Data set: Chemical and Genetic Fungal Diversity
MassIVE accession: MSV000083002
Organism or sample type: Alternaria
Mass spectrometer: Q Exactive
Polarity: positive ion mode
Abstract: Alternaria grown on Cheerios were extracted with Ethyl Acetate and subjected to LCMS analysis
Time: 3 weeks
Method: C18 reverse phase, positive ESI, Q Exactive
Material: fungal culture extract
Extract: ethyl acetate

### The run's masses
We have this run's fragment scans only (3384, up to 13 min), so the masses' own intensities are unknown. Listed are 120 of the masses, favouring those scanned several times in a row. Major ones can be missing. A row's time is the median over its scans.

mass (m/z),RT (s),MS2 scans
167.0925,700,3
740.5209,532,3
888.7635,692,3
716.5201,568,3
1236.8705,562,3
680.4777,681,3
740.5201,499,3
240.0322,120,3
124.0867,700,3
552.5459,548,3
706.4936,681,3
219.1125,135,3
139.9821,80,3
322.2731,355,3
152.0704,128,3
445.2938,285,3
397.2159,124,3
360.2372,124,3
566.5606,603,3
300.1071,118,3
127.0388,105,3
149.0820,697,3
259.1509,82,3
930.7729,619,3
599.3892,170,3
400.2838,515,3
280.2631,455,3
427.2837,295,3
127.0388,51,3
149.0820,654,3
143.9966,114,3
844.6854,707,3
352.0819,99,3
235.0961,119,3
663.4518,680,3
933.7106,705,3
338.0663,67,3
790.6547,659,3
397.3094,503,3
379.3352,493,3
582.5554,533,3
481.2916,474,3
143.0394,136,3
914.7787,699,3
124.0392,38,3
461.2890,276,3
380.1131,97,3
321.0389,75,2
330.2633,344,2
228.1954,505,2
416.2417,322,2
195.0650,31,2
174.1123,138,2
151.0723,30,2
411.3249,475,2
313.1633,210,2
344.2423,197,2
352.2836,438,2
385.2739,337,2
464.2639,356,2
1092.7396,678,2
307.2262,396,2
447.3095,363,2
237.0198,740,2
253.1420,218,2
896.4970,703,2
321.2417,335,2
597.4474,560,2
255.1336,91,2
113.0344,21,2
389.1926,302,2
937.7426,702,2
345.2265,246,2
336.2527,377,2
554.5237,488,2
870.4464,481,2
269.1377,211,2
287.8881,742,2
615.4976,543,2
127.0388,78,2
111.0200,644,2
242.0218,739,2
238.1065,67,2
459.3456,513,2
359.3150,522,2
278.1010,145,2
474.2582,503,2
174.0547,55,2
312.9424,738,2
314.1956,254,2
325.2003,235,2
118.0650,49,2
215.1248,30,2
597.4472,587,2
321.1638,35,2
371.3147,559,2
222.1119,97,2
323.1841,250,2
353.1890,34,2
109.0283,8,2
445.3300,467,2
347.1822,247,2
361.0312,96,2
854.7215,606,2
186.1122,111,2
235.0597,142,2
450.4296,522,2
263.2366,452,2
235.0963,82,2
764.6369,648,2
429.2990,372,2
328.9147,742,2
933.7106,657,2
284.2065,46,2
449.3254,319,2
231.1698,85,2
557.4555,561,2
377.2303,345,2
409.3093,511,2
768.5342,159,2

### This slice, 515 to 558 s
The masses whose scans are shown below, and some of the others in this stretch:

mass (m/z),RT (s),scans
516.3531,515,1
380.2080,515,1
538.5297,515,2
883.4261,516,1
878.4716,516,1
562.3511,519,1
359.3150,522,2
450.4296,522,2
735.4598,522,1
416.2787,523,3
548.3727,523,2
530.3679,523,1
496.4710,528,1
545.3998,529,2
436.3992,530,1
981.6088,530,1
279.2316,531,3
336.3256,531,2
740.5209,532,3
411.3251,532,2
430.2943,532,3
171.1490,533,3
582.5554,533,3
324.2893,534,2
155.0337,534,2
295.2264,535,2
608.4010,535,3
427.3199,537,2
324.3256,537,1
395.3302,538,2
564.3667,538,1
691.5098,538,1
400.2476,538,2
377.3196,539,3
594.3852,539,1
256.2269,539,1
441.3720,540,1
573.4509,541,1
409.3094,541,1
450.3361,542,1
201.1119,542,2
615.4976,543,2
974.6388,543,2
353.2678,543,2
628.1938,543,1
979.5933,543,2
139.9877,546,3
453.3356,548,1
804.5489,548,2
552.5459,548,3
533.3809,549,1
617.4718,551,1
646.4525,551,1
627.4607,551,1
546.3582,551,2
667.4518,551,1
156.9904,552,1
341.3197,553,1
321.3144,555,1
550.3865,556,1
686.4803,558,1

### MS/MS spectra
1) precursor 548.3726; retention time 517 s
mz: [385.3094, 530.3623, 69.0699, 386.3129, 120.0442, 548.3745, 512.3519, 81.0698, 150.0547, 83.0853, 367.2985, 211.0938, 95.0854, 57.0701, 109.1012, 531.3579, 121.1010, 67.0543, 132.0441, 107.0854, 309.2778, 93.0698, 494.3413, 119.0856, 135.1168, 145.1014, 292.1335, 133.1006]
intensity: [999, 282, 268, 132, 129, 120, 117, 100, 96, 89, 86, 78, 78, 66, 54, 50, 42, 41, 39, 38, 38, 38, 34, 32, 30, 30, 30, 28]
Best ion formula, uncertain: C35H50NO4+. Confidence 0.77.
Peaks: 57.0701: C4H9+; 67.0543: C5H7+; 69.0699: C5H9+; 81.0698: C6H9+; 83.0853: C6H11+; 95.0854: C7H11+; 109.1012: C8H13+; 120.0442: C7H6NO+; 150.0547: C8H8NO2+; 367.2985: C26H39O+ (C9H11NO3 lost); 385.3094: C26H41O2+ (C9H9NO2 lost); 512.3519: C35H46NO2+ (2 H2O lost); 530.3623: C35H48NO3+ (H2O lost); 548.3745: precursor

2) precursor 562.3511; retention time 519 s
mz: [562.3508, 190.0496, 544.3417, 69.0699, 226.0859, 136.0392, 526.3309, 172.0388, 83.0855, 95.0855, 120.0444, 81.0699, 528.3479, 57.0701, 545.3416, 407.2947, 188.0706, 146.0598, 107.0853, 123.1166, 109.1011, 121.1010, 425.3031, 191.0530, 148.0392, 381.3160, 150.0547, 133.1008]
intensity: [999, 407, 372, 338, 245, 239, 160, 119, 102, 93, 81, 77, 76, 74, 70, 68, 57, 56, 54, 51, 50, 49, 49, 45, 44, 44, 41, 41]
The ion is best explained as C35H48NO5+.
Peaks: 57.0701: C4H9+; 69.0699: C5H9+; 81.0699: C6H9+; 83.0855: C6H11+; 95.0855: C7H11+; 107.0853: C8H11+; 109.1011: C8H13+; 120.0444: C7H6NO+; 123.1166: C9H15+; 133.1008: C10H13+; 136.0392: C7H6NO2+; 146.0598: C9H8NO+; 148.0392: C8H6NO2+; 150.0547: C8H8NO2+; 172.0388: C10H6NO2+; 188.0706: C11H10NO2+; 190.0496: C10H8NO3+; 226.0859: C14H12NO2+; 407.2947: C28H39O2+ (C7H9NO3 lost); 425.3031: C28H41O3+ (C7H7NO2 lost); 526.3309: C35H44NO3+ (2 H2O lost); 544.3417: C35H46NO4+ (H2O lost); 562.3508: precursor

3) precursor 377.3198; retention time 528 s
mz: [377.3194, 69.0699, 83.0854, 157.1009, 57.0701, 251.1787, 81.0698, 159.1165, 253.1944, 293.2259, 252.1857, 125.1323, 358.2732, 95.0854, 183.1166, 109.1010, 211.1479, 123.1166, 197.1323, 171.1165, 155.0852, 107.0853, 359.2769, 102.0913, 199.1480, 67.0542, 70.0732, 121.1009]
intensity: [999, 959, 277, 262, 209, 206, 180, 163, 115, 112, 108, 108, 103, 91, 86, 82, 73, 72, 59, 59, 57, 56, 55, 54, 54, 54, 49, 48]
The ion is C28H41+. Confidence 1.00. Likely class: Steroids and steroid derivatives.
Peaks: 57.0701: C4H9+; 67.0542: C5H7+; 69.0699: C5H9+; 81.0698: C6H9+; 83.0854: C6H11+; 95.0854: C7H11+; 107.0853: C8H11+; 109.1010: C8H13+; 123.1166: C9H15+; 125.1323: C9H17+; 155.0852: C12H11+; 157.1009: C12H13+; 159.1165: C12H15+; 171.1165: C13H15+; 183.1166: C14H15+ (C14H26 lost); 197.1323: C15H17+ (C13H24 lost); 199.1480: C15H19+ (C13H22 lost); 211.1479: C16H19+ (C12H22 lost); 251.1787: C19H23+ (C9H18 lost); 253.1944: C19H25+ (C9H16 lost); 293.2259: C22H29+ (C6H12 lost); 377.3194: precursor

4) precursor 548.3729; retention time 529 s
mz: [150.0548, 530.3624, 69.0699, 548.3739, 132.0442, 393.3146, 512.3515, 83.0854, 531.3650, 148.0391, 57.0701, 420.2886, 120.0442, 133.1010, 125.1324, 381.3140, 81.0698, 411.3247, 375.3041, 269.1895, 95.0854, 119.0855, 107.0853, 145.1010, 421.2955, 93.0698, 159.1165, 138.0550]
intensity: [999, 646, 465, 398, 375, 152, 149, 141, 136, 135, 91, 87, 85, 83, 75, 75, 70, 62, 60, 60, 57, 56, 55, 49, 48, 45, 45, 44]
Best ion formula, uncertain: C35H50NO4+. Confidence 0.81.
Peaks: 57.0701: C4H9+; 69.0699: C5H9+; 81.0698: C6H9+; 83.0854: C6H11+; 93.0698: C7H9+; 95.0854: C7H11+; 107.0853: C8H11+; 119.0855: C9H11+; 120.0442: C7H6NO+; 125.1324: C9H17+; 132.0442: C8H6NO+; 133.1010: C10H13+; 138.0550: C7H8NO2+; 145.1010: C11H13+; 148.0391: C8H6NO2+; 150.0548: C8H8NO2+; 159.1165: C12H15+; 269.1895: C19H25O+; 375.3041: C28H39+ (C7H11NO4 lost); 381.3140: C27H41O+ (C8H9NO3 lost); 393.3146: C28H41O+ (C7H9NO3 lost); 411.3247: C28H43O2+ (C7H7NO2 lost); 420.2886: C28H38NO2+ (C7H12O2 lost); 512.3515: C35H46NO2+ (2 H2O lost); 530.3624: C35H48NO3+ (H2O lost); 548.3739: precursor

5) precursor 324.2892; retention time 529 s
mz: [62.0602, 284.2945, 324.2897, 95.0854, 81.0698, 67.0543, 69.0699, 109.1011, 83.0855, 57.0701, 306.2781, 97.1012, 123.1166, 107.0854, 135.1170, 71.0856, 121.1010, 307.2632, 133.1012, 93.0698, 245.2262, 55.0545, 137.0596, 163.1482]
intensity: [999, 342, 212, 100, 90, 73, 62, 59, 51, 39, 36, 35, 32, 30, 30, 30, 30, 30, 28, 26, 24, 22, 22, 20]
[M+H]+ of NAE 18:2, C20H37NO2. Confidence 0.95.
Peaks: 62.0602: C2H8NO+; 67.0543: C5H7+; 69.0699: C5H9+; 81.0698: C6H9+; 83.0855: C6H11+; 95.0854: C7H11+; 109.1011: C8H13+; 324.2897: precursor

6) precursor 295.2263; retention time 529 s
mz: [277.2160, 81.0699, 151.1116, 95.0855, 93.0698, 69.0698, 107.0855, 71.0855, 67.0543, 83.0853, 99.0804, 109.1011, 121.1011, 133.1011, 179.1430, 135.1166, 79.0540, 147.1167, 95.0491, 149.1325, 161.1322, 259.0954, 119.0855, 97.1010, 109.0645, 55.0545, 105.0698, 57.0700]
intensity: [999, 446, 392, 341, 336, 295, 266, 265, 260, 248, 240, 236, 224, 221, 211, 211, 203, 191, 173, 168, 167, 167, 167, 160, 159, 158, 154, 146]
C18H31O3+; most likely C18H30O3 as [M+H]+. No structure assigned. Confidence 0.87. Likely class: Fatty Acyls.
Peaks: 55.0545: C4H7+; 57.0700: C4H9+; 67.0543: C5H7+; 69.0698: C5H9+; 71.0855: C5H11+; 79.0540: C6H7+; 81.0699: C6H9+; 83.0853: C6H11+; 93.0698: C7H9+; 95.0491: C6H7O+; 95.0855: C7H11+; 97.1010: C7H13+ (C11H18O3 lost); 99.0804: C6H11O+ (C12H20O2 lost); 105.0698: C8H9+ (C10H22O3 lost); 107.0855: C8H11+ (C10H20O3 lost); 109.0645: C7H9O+ (C11H22O2 lost); 109.1011: C8H13+ (C10H18O3 lost); 119.0855: C9H11+ (C9H20O3 lost); 133.1011: C10H13+ (C8H18O3 lost); 135.1166: C10H15+ (C8H16O3 lost); 147.1167: C11H15+ (C7H16O3 lost); 149.1325: C11H17+ (C7H14O3 lost); 151.1116: C10H15O+ (C8H16O2 lost); 161.1322: C12H17+ (C6H14O3 lost); 179.1430: C12H19O+ (C6H12O2 lost); 277.2160: C18H29O2+ (H2O lost)

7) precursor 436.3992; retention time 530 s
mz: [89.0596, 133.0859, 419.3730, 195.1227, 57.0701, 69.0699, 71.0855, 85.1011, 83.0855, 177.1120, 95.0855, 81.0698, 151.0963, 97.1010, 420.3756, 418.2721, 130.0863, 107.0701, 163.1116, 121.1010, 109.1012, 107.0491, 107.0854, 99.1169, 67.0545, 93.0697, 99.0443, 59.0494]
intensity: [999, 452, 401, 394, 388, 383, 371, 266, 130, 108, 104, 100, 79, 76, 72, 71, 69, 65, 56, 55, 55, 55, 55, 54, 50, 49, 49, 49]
[M+NH4]+ of C24H50O5; a weak lead is 2-[2-[2-(2-hexadecoxyethoxy)ethoxy]ethoxy]ethanol, CCCCCCCCCCCCCCCCOCCOCCOCCOCCO or something close to it. Confidence 0.52. Likely class: Organooxygen compounds.
Peaks: 57.0701: C4H9+; 59.0494: C3H7O+; 67.0545: C5H7+; 69.0699: C5H9+; 71.0855: C5H11+; 81.0698: C6H9+; 83.0855: C6H11+; 85.1011: C6H13+; 93.0697: C7H9+; 95.0855: C7H11+; 97.1010: C7H13+; 99.0443: C5H7O2+; 99.1169: C7H15+; 107.0491: C7H7O+; 107.0701: C4H11O3+; 107.0854: C8H11+; 109.1012: C8H13+; 151.0963: C6H15O4+; 163.1116: C11H15O+; 195.1227: C8H19O5+; 419.3730: C24H51O5+ (NH3 lost)
Structure candidates for C24H50O5 [M+NH4]+, most likely first: 2-[2-[2-(2-hexadecoxyethoxy)ethoxy]ethoxy]ethanol, CCCCCCCCCCCCCCCCOCCOCCOCCOCCO: 0.43; something else: 0.57

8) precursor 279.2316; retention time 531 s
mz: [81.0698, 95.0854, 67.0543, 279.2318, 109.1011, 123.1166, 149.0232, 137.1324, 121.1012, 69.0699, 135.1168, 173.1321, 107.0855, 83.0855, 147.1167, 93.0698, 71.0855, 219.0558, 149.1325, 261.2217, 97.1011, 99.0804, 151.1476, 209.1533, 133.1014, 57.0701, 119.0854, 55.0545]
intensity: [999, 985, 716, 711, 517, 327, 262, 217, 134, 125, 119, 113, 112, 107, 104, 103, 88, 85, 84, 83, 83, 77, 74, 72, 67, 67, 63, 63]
The ion is C18H31O2+. Confidence 1.00. Likely class: Fatty Acyls.
Peaks: 55.0545: C4H7+; 57.0701: C4H9+; 67.0543: C5H7+; 69.0699: C5H9+; 71.0855: C5H11+; 81.0698: C6H9+ (C12H22O2 lost); 83.0855: C6H11+ (C12H20O2 lost); 93.0698: C7H9+ (C11H22O2 lost); 95.0854: C7H11+ (C11H20O2 lost); 97.1011: C7H13+ (C11H18O2 lost); 99.0804: C6H11O+ (C12H20O lost); 107.0855: C8H11+ (C10H20O2 lost); 109.1011: C8H13+ (C10H18O2 lost); 119.0854: C9H11+ (C9H20O2 lost); 123.1166: C9H15+ (C9H16O2 lost); 133.1014: C10H13+ (C8H18O2 lost); 135.1168: C10H15+ (C8H16O2 lost); 137.1324: C10H17+ (C8H14O2 lost); 147.1167: C11H15+ (C7H16O2 lost); 149.1325: C11H17+ (C7H14O2 lost); 151.1476: C11H19+ (C7H12O2 lost); 209.1533: C13H21O2+ (C5H10 lost); 261.2217: C18H29O+ (H2O lost); 279.2318: precursor

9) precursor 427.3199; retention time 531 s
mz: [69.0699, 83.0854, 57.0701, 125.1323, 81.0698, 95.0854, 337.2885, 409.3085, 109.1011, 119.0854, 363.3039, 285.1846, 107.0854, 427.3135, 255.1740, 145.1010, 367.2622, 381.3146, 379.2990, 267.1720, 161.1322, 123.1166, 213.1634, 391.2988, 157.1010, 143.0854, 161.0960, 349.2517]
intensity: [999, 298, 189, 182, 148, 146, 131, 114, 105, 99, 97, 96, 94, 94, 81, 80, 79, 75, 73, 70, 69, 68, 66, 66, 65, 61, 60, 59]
The ion is C28H43O3+. Confidence 1.00.
Peaks: 57.0701: C4H9+; 69.0699: C5H9+; 81.0698: C6H9+; 83.0854: C6H11+; 95.0854: C7H11+; 107.0854: C8H11+; 109.1011: C8H13+; 119.0854: C9H11+; 123.1166: C9H15+; 125.1323: C9H17+; 143.0854: C11H11+; 145.1010: C11H13+; 157.1010: C12H13+; 161.0960: C11H13O+; 161.1322: C12H17+; 213.1634: C16H21+; 255.1740: C18H23O+ (C10H20O2 lost); 285.1846: C19H25O2+ (C9H18O lost); 337.2885: C25H37+ (C3H6O3 lost); 349.2517: C25H33O+; 363.3039: C27H39+ (CH2O2 + H2O lost); 367.2622: C25H35O2+ (C3H8O lost); 379.2990: C27H39O+ (CH4O2 lost); 381.3146: C27H41O+ (CH2O2 lost); 391.2988: C28H39O+ (2 H2O lost); 409.3085: C28H41O2+ (H2O lost)
Structure candidates for C28H42O3 [M+H]+, most likely first: 5,8-Epidioxyergosta-6,9(11),22-trien-3-ol, CC(C)C(C)C=CC(C)C1CCC2C34C=CC5(CC(O)CCC5(C)C3=CCC12C)OO4: 0.12; something else: 0.88

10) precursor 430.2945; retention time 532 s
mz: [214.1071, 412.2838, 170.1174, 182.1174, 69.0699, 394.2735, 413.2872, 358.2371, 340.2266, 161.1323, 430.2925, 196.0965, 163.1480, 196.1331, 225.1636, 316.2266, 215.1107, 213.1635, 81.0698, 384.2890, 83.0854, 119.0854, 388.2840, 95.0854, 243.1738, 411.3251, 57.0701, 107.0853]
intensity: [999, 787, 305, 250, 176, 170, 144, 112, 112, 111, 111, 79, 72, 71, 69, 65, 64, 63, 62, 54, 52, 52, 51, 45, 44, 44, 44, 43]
C26H39NO4, [M+H]+, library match (level 2). SMILES CCC(C)c1c(O)c(C(=O)C2C3C(C)CC(C)CC3C=CC2C2(C)OC2C)c(O)n1C.
Peaks: 57.0701: C4H9+ (*C(C)CC); 69.0699: C5H9+; 81.0698: C6H9+; 95.0854: C7H11+; 107.0853: C8H11+; 119.0854: C9H11+; 161.1323: C12H17+; 163.1480: C12H19+; 170.1174: C9H16NO2+ (*c1c(O)c(C(C)CC)n(C)c1O); 182.1174: C10H16NO2+; 196.0965: C10H14NO3+ (*C(=O)c1c(O)c(C(C)CC)n(C)c1O); 196.1331: C11H18NO2+; 213.1635: C16H21+; 214.1071: C10H16NO4+; 225.1636: C17H21+; 243.1738: C17H23O+ (C9H17NO3 lost); 316.2266: C20H30NO2+ (C6H10O2 lost); 340.2266: C22H30NO2+ (C4H10O2 lost); 358.2371: C22H32NO3+ (*C1C=CC2CC(C)CC(C)C2C1C(=O)c1c(O)c(C(C)CC)n(C)c1O); 384.2890: C25H38NO2+ (CH2O2 lost); 388.2840: C24H38NO3+ (C2H2O lost); 394.2735: C26H36NO2+ (2 H2O lost); 412.2838: C26H38NO3+ (H2O lost); 430.2925: precursor

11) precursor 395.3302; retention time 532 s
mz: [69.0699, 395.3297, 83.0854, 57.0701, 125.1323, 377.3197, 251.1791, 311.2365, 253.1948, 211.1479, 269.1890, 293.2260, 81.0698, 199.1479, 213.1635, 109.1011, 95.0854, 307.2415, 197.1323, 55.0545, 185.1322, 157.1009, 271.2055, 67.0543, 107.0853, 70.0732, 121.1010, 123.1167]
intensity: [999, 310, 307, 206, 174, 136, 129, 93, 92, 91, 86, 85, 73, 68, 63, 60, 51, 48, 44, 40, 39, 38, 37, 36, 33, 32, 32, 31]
The ion is C28H43O+. Confidence 1.00. Likely class: Steroids and steroid derivatives.
Peaks: 57.0701: C4H9+; 69.0699: C5H9+; 81.0698: C6H9+; 83.0854: C6H11+; 95.0854: C7H11+; 109.1011: C8H13+; 125.1323: C9H17+; 197.1323: C15H17+ (C13H26O lost); 199.1479: C15H19+ (C13H24O lost); 211.1479: C16H19+ (C12H24O lost); 213.1635: C16H21+ (C12H22O lost); 251.1791: C19H23+ (C9H20O lost); 253.1948: C19H25+ (C9H18O lost); 269.1890: C19H25O+ (C9H18 lost); 293.2260: C22H29+ (C6H14O lost); 307.2415: C23H31+ (C5H12O lost); 311.2365: C22H31O+ (C6H12 lost); 377.3197: C28H41+ (H2O lost); 395.3297: precursor

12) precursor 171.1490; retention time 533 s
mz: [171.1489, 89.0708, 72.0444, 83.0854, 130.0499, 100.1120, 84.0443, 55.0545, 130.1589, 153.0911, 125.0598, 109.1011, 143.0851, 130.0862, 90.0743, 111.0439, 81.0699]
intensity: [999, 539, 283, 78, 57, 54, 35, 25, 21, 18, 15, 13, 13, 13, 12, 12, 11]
C9H19N2O+; most likely C9H18N2O as [M+H]+. No structure assigned. Confidence 0.94.
Peaks: 55.0545: C4H7+ (C5H12N2O lost); 72.0444: C3H6NO+ (C6H13N lost); 83.0854: C6H11+ (C3H8N2O lost); 84.0443: C4H6NO+ (C5H13N lost); 89.0708: C3H9N2O+ (C6H10 lost); 100.1120: C6H14N+ (C3H5NO lost); 171.1489: precursor
Structure candidates for C9H18N2O [M+H]+, most likely first: 3-Cyclohexyl-1,1-dimethylurea, CN(C)C(=O)NC1CCCCC1: 0.14; something else: 0.86

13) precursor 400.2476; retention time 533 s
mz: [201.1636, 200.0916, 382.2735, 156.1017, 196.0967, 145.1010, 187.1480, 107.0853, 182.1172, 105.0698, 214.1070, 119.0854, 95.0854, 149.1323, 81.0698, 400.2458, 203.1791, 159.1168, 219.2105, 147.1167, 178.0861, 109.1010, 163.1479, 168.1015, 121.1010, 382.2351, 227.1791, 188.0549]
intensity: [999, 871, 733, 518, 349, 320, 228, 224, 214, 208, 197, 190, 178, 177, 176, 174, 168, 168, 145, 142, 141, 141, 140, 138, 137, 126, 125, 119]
C24H34NO4+; most likely C24H33NO4 as [M+H]+. No structure assigned. Confidence 0.98.
Peaks: 81.0698: C6H9+; 95.0854: C7H11+; 105.0698: C8H9+; 107.0853: C8H11+; 109.1010: C8H13+; 119.0854: C9H11+; 145.1010: C11H13+; 147.1167: C11H15+; 149.1323: C11H17+; 156.1017: C8H14NO2+; 159.1168: C12H15+; 163.1479: C12H19+; 168.1015: C9H14NO2+; 178.0861: C10H12NO2+; 182.1172: C10H16NO2+; 187.1480: C14H19+; 196.0967: C10H14NO3+; 200.0916: C9H14NO4+; 201.1636: C15H21+ (C9H13NO4 lost); 203.1791: C15H23+ (C9H11NO4 lost); 214.1070: C10H16NO4+ (C14H18 lost); 219.2105: C16H27+ (C8H7NO4 lost); 227.1791: C17H23+ (C7H11NO4 lost); 400.2458: precursor
Structure candidates for C24H33NO4 [M+H]+, most likely first: CC=CC=CC1C=CC2CC(C)CCC2C1(C)C(=O)C1C(=O)NC(C(C)O)C1=O: 0.17; CC=CC=CC1C=CC2CC(C)CCC2C1(C)C(=O)C1=C(O)C(CO)N(C)C1=O (in silico): 0.07; something else: 0.76

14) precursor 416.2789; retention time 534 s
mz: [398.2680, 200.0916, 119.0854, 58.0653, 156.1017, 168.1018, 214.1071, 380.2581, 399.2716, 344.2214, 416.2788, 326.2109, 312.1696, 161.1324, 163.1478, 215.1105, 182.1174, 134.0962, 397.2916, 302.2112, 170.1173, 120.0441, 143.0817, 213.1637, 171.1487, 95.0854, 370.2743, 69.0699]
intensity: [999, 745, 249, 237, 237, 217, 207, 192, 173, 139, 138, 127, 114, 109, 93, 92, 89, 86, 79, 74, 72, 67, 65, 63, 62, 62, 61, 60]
Level 3: related to the [M+H]+ ion of a known compound, CCC(C)c1c(O)c(C(=O)C2C3C(C)CC(C)CC3C=CC2C2(C)OC2C)c(O)n1C, with -CH2 (-14.0157 Da). So [M+H]+ of C25H37NO4. The formula is firmer than the structure.
Peaks: 69.0699: C5H9+; 95.0854: C7H11+; 119.0854: C9H11+; 156.1017: C8H14NO2+; 161.1324: C12H17+; 163.1478: C12H19+; 168.1018: C9H14NO2+; 170.1173: C9H16NO2+; 182.1174: C10H16NO2+; 200.0916: C9H14NO4+; 213.1637: C16H21+; 214.1071: C10H16NO4+; 302.2112: C19H28NO2+ (C6H10O2 lost); 326.2109: C21H28NO2+ (C4H10O2 lost); 344.2214: C21H30NO3+ (C4H8O lost); 370.2743: C24H36NO2+ (CH2O2 lost); 380.2581: C25H34NO2+ (2 H2O lost); 398.2680: C25H36NO3+ (H2O lost); 416.2788: precursor

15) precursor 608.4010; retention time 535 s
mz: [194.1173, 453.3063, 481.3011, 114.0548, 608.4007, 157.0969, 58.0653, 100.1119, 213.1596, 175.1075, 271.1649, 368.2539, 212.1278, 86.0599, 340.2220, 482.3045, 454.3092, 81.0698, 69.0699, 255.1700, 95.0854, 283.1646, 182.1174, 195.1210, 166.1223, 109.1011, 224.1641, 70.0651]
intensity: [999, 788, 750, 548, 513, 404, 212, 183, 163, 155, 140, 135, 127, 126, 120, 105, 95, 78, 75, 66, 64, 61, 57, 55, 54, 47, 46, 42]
C31H54N5O7+; most likely C31H53N5O7 as [M+H]+. No structure assigned. Confidence 1.00. Likely class: Peptidomimetics.
Peaks: 58.0653: C3H8N+; 69.0699: C5H9+; 70.0651: C4H8N+; 81.0698: C6H9+; 86.0599: C4H8NO+; 95.0854: C7H11+; 100.1119: C6H14N+; 109.1011: C8H13+; 114.0548: C5H8NO2+; 157.0969: C7H13N2O2+; 166.1223: C10H16NO+; 175.1075: C7H15N2O3+; 182.1174: C10H16NO2+; 194.1173: C11H16NO2+; 212.1278: C11H18NO3+; 213.1596: C11H21N2O2+; 224.1641: C13H22NO2+; 255.1700: C13H23N2O3+; 271.1649: C13H23N2O4+; 283.1646: C14H23N2O4+; 340.2220: C17H30N3O4+; 368.2539: C19H34N3O4+; 453.3063: C23H41N4O5+ (C8H13NO2 lost); 481.3011: C24H41N4O6+ (C7H13NO lost); 608.4007: precursor
Structure candidates for C31H53N5O7 [M+H]+, most likely first: CCC(C)C1NC(=O)C2CCCN2C(=O)C(C(C)CC)OC(=O)CCNC(=O)C(C)N(C)C(=O)C(C(C)CC)N(C)C1=O: 0.07; CCC(C)C1N=C(O)C2CCCN2C(=O)C(CC(C)C)OC(=O)CCN=C(O)C(C)N(C)C(=O)C(C(C)CC)N(C)C1=O: 0.06; something else: 0.87

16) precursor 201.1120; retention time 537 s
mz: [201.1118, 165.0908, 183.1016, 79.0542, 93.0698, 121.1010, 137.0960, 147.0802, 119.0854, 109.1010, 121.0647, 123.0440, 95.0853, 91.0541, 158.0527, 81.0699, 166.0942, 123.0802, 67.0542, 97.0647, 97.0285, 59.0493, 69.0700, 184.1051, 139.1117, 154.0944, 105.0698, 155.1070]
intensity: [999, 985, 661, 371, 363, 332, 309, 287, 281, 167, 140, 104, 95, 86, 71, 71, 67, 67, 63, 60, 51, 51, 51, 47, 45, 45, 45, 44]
The ion is C10H17O4+. Confidence 1.00.
Peaks: 59.0493: C3H7O+ (C7H10O3 lost); 67.0542: C5H7+ (C5H10O4 lost); 69.0700: C5H9+ (C5H8O4 lost); 79.0542: C6H7+ (C4H10O4 lost); 81.0699: C6H9+ (C4H8O4 lost); 91.0541: C7H7+; 93.0698: C7H9+ (C3H8O4 lost); 95.0853: C7H11+ (C3H6O4 lost); 97.0285: C5H5O2+ (C5H12O2 lost); 97.0647: C6H9O+ (C4H8O3 lost); 105.0698: C8H9+; 109.1010: C8H13+ (C2H4O4 lost); 119.0854: C9H11+; 121.0647: C8H9O+; 123.0440: C7H7O2+; 123.0802: C8H11O+ (C2H6O3 lost); 137.0960: C9H13O+ (CH2O2 + H2O lost); 139.1117: C9H15O+ (CH2O3 lost); 147.0802: C10H11O+ (3 H2O lost); 155.1070: C9H15O2+ (CH2O2 lost); 165.0908: C10H13O2+ (2 H2O lost); 183.1016: C10H15O3+ (H2O lost); 201.1118: precursor

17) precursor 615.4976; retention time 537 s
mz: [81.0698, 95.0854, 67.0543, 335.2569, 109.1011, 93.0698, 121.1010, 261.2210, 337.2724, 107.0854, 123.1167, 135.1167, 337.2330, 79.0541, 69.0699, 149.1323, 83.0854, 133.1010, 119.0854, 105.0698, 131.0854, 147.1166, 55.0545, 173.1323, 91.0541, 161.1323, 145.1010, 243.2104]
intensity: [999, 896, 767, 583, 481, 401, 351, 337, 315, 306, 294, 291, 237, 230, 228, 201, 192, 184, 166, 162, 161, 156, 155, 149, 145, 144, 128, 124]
The ion is C39H67O5+. Confidence 0.99. Likely class: Glycerolipids.
Peaks: 55.0545: C4H7+; 67.0543: C5H7+; 69.0699: C5H9+; 79.0541: C6H7+; 81.0698: C6H9+; 83.0854: C6H11+; 91.0541: C7H7+; 93.0698: C7H9+; 95.0854: C7H11+; 105.0698: C8H9+; 107.0854: C8H11+; 109.1011: C8H13+; 119.0854: C9H11+; 123.1167: C9H15+; 131.0854: C10H11+; 133.1010: C10H13+; 135.1167: C10H15+; 145.1010: C11H13+; 147.1166: C11H15+; 149.1323: C11H17+; 161.1323: C12H17+; 173.1323: C13H17+; 243.2104: C18H27+; 261.2210: C18H29O+; 335.2569: C21H35O3+; 337.2724: C21H37O3+

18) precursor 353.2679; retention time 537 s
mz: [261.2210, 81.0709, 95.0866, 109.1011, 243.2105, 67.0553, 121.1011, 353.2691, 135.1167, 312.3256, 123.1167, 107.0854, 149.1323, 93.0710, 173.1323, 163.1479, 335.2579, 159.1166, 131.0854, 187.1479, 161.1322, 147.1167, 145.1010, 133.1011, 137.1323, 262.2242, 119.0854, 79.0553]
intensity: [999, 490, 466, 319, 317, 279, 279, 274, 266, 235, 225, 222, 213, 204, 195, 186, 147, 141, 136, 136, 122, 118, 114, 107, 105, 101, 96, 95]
The ion is C21H37O4+. Confidence 1.00. Likely class: Fatty Acyls.
Peaks: 107.0854: C8H11+; 109.1011: C8H13+; 119.0854: C9H11+; 123.1167: C9H15+; 131.0854: C10H11+; 133.1011: C10H13+; 135.1167: C10H15+; 137.1323: C10H17+; 145.1010: C11H13+; 147.1167: C11H15+; 149.1323: C11H17+; 159.1166: C12H15+; 161.1322: C12H17+ (C9H20O4 lost); 163.1479: C12H19+ (C9H18O4 lost); 173.1323: C13H17+; 187.1479: C14H19+; 243.2105: C18H27+; 261.2210: C18H29O+ (C3H8O3 lost); 335.2579: C21H35O3+ (H2O lost); 353.2691: precursor

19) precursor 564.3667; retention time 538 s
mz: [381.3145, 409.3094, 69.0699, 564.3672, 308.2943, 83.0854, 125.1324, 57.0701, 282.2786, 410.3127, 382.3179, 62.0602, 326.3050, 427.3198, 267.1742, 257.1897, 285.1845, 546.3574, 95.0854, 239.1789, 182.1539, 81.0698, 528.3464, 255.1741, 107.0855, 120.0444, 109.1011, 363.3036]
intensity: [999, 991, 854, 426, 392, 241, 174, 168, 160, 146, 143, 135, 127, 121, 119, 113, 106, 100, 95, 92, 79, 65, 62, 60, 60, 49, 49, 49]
Level 4: C35H50NO5+.
Peaks: 57.0701: C4H9+; 62.0602: C2H8NO+; 69.0699: C5H9+; 81.0698: C6H9+; 83.0854: C6H11+; 95.0854: C7H11+; 107.0855: C8H11+; 109.1011: C8H13+; 120.0444: C7H6NO+; 125.1324: C9H17+; 182.1539: C11H20NO+; 239.1789: C18H23+; 255.1741: C18H23O+; 257.1897: C18H25O+; 267.1742: C19H23O+; 282.2786: C18H36NO+; 285.1845: C19H25O2+; 308.2943: C20H38NO+; 326.3050: C20H40NO2+; 363.3036: C27H39+; 381.3145: C27H41O+ (C8H9NO4 lost); 409.3094: C28H41O2+ (C7H9NO3 lost); 427.3198: C28H43O3+ (C7H7NO2 lost); 528.3464: C35H46NO3+ (2 H2O lost); 546.3574: C35H48NO4+ (H2O lost); 564.3672: precursor

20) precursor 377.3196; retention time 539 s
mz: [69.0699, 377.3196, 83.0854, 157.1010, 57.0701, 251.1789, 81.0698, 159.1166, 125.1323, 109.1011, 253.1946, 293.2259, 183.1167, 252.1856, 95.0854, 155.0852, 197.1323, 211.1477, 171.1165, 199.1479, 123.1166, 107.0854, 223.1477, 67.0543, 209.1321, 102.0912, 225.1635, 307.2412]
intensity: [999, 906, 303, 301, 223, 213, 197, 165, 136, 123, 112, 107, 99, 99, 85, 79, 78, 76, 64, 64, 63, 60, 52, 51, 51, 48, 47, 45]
The ion is C28H41+. Confidence 1.00. Likely class: Steroids and steroid derivatives.
Peaks: 57.0701: C4H9+; 67.0543: C5H7+; 69.0699: C5H9+; 81.0698: C6H9+; 83.0854: C6H11+; 95.0854: C7H11+; 107.0854: C8H11+; 109.1011: C8H13+; 123.1166: C9H15+; 125.1323: C9H17+; 155.0852: C12H11+; 157.1010: C12H13+; 159.1166: C12H15+; 171.1165: C13H15+; 183.1167: C14H15+ (C14H26 lost); 197.1323: C15H17+ (C13H24 lost); 199.1479: C15H19+ (C13H22 lost); 209.1321: C16H17+ (C12H24 lost); 211.1477: C16H19+ (C12H22 lost); 223.1477: C17H19+ (C11H22 lost); 225.1635: C17H21+ (C11H20 lost); 251.1789: C19H23+ (C9H18 lost); 253.1946: C19H25+ (C9H16 lost); 293.2259: C22H29+ (C6H12 lost); 307.2412: C23H31+ (C5H10 lost); 377.3196: precursor

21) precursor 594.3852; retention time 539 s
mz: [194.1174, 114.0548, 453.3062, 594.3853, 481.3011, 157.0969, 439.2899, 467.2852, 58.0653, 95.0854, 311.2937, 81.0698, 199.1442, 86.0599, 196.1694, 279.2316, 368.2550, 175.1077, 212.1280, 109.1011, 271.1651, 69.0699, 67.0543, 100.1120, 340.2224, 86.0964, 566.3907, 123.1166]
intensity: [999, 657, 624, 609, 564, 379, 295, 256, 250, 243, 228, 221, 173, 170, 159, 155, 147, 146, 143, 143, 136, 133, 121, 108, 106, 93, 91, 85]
C30H52N5O7+; most likely C30H51N5O7 as [M+H]+. No structure assigned. Confidence 0.96. Likely class: Peptidomimetics.
Peaks: 58.0653: C3H8N+; 67.0543: C5H7+; 69.0699: C5H9+; 81.0698: C6H9+; 86.0599: C4H8NO+; 86.0964: C5H12N+; 95.0854: C7H11+; 100.1120: C6H14N+; 109.1011: C8H13+; 114.0548: C5H8NO2+; 123.1166: C9H15+; 157.0969: C7H13N2O2+; 175.1077: C7H15N2O3+; 194.1174: C11H16NO2+; 196.1694: C12H22NO+; 199.1442: C10H19N2O2+; 212.1280: C11H18NO3+; 271.1651: C13H23N2O4+; 279.2316: C18H31O2+; 311.2937: C20H39O2+; 340.2224: C17H30N3O4+; 439.2899: C22H39N4O5+ (C8H13NO2 lost); 453.3062: C23H41N4O5+ (C7H11NO2 lost); 467.2852: C23H39N4O6+ (C7H13NO lost); 481.3011: C24H41N4O6+ (C6H11NO lost); 566.3907: C29H52N5O6+ (CO lost); 594.3853: precursor

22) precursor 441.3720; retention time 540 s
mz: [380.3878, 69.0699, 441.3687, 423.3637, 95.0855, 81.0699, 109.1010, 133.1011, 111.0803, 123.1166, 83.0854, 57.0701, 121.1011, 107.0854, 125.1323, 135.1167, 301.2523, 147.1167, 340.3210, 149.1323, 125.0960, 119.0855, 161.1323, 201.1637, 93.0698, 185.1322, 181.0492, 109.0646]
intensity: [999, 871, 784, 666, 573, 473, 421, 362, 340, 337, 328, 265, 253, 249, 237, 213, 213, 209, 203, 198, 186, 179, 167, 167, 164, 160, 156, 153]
Small ions: 161.1323 C12H17+, 149.1323 C11H17+, 147.1167 C11H15+, 135.1167 C10H15+, 133.1011 C10H13+, 125.1323 C9H17+, 125.0960 C8H13O+, 123.1166 C9H15+, 119.0855 C9H11+, 111.0803 C7H11O+, 109.1010 C8H13+, 109.0646 C7H9O+, 107.0854 C8H11+, 95.0855 C7H11+, 93.0698 C7H9+, 83.0854 C6H11+, 81.0699 C6H9+, 69.0699 C5H9+, 57.0701 C4H9+.

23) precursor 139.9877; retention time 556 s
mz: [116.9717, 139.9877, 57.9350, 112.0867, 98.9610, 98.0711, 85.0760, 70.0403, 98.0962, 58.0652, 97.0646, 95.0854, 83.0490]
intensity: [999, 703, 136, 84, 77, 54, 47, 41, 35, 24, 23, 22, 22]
Likely inorganic or metal-containing ion. This scan alone may not settle the call. Confidence 0.78.

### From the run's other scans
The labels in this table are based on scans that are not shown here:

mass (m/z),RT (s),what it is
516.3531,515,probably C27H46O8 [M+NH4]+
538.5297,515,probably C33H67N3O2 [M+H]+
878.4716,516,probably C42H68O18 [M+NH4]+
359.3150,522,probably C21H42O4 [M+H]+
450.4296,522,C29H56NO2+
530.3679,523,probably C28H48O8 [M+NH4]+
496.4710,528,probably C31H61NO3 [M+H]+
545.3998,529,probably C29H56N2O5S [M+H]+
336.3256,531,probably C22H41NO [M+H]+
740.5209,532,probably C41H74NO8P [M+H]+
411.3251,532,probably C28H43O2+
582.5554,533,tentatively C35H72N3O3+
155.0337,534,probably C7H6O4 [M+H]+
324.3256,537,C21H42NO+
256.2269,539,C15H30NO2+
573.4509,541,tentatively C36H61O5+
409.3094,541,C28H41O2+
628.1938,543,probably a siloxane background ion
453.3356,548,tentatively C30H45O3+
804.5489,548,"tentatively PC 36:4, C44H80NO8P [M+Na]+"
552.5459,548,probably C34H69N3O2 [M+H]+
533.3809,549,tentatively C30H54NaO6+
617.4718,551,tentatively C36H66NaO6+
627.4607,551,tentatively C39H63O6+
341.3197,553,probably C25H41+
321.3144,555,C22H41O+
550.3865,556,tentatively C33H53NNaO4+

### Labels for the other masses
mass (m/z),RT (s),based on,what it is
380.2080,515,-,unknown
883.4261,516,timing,probably [M+Na]+ of the molecule that gives 878.4716 (C42H68O18)
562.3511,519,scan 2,C35H48NO5+
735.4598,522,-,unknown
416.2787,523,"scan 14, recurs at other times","probably C25H37NO4 [M+H]+ (perhaps background, or a peak's tail)"
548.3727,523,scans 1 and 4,tentatively C35H50NO4+
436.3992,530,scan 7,"tentatively 2-[2-[2-(2-hexadecoxyethoxy)ethoxy]ethoxy]ethanol or an isomer, C24H50O5 [M+NH4]+, usually a lab contaminant"
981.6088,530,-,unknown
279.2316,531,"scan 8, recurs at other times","C18H31O2+ (perhaps background, or a peak's tail)"
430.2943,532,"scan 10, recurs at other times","putatively CCC(C)c1c(O)c(C(=O)C2C3C(C)CC(C)CC3C=CC2C2(C)OC2C)c(O)n1C, C26H39NO4 [M+H]+ (perhaps background, or a peak's tail)"
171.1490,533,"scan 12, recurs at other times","probably C9H18N2O [M+H]+ (perhaps background, or a peak's tail)"
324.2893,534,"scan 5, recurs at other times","NAE 18:2, C20H37NO2 [M+H]+ (perhaps background, or a peak's tail)"
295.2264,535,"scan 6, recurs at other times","probably C18H30O3 [M+H]+ (perhaps background, or a peak's tail)"
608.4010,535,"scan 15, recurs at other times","probably C31H53N5O7 [M+H]+ (perhaps background, or a peak's tail)"
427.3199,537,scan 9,C28H43O3+
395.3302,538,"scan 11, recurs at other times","C28H43O+ (perhaps background, or a peak's tail)"
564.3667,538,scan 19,C35H50NO5+
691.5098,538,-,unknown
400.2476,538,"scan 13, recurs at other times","probably C24H33NO4 [M+H]+ (perhaps background, or a peak's tail)"
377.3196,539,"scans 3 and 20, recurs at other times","C28H41+ (perhaps background, or a peak's tail)"
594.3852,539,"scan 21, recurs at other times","probably C30H51N5O7 [M+H]+ (perhaps background, or a peak's tail)"
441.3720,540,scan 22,unknown
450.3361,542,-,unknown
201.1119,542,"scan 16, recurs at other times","C10H17O4+ (perhaps background, or a peak's tail)"
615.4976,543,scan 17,C39H67O5+
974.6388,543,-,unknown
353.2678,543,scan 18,C21H37O4+
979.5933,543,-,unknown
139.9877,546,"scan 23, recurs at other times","probably an inorganic or metal-containing ion (perhaps background, or a peak's tail)"
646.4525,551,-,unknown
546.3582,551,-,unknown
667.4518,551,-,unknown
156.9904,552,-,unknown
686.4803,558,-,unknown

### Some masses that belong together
- At 516 s, 2 masses probably come from one molecule, C42H68O18: 878.4716 [M+NH4]+ and 883.4261 [M+Na]+.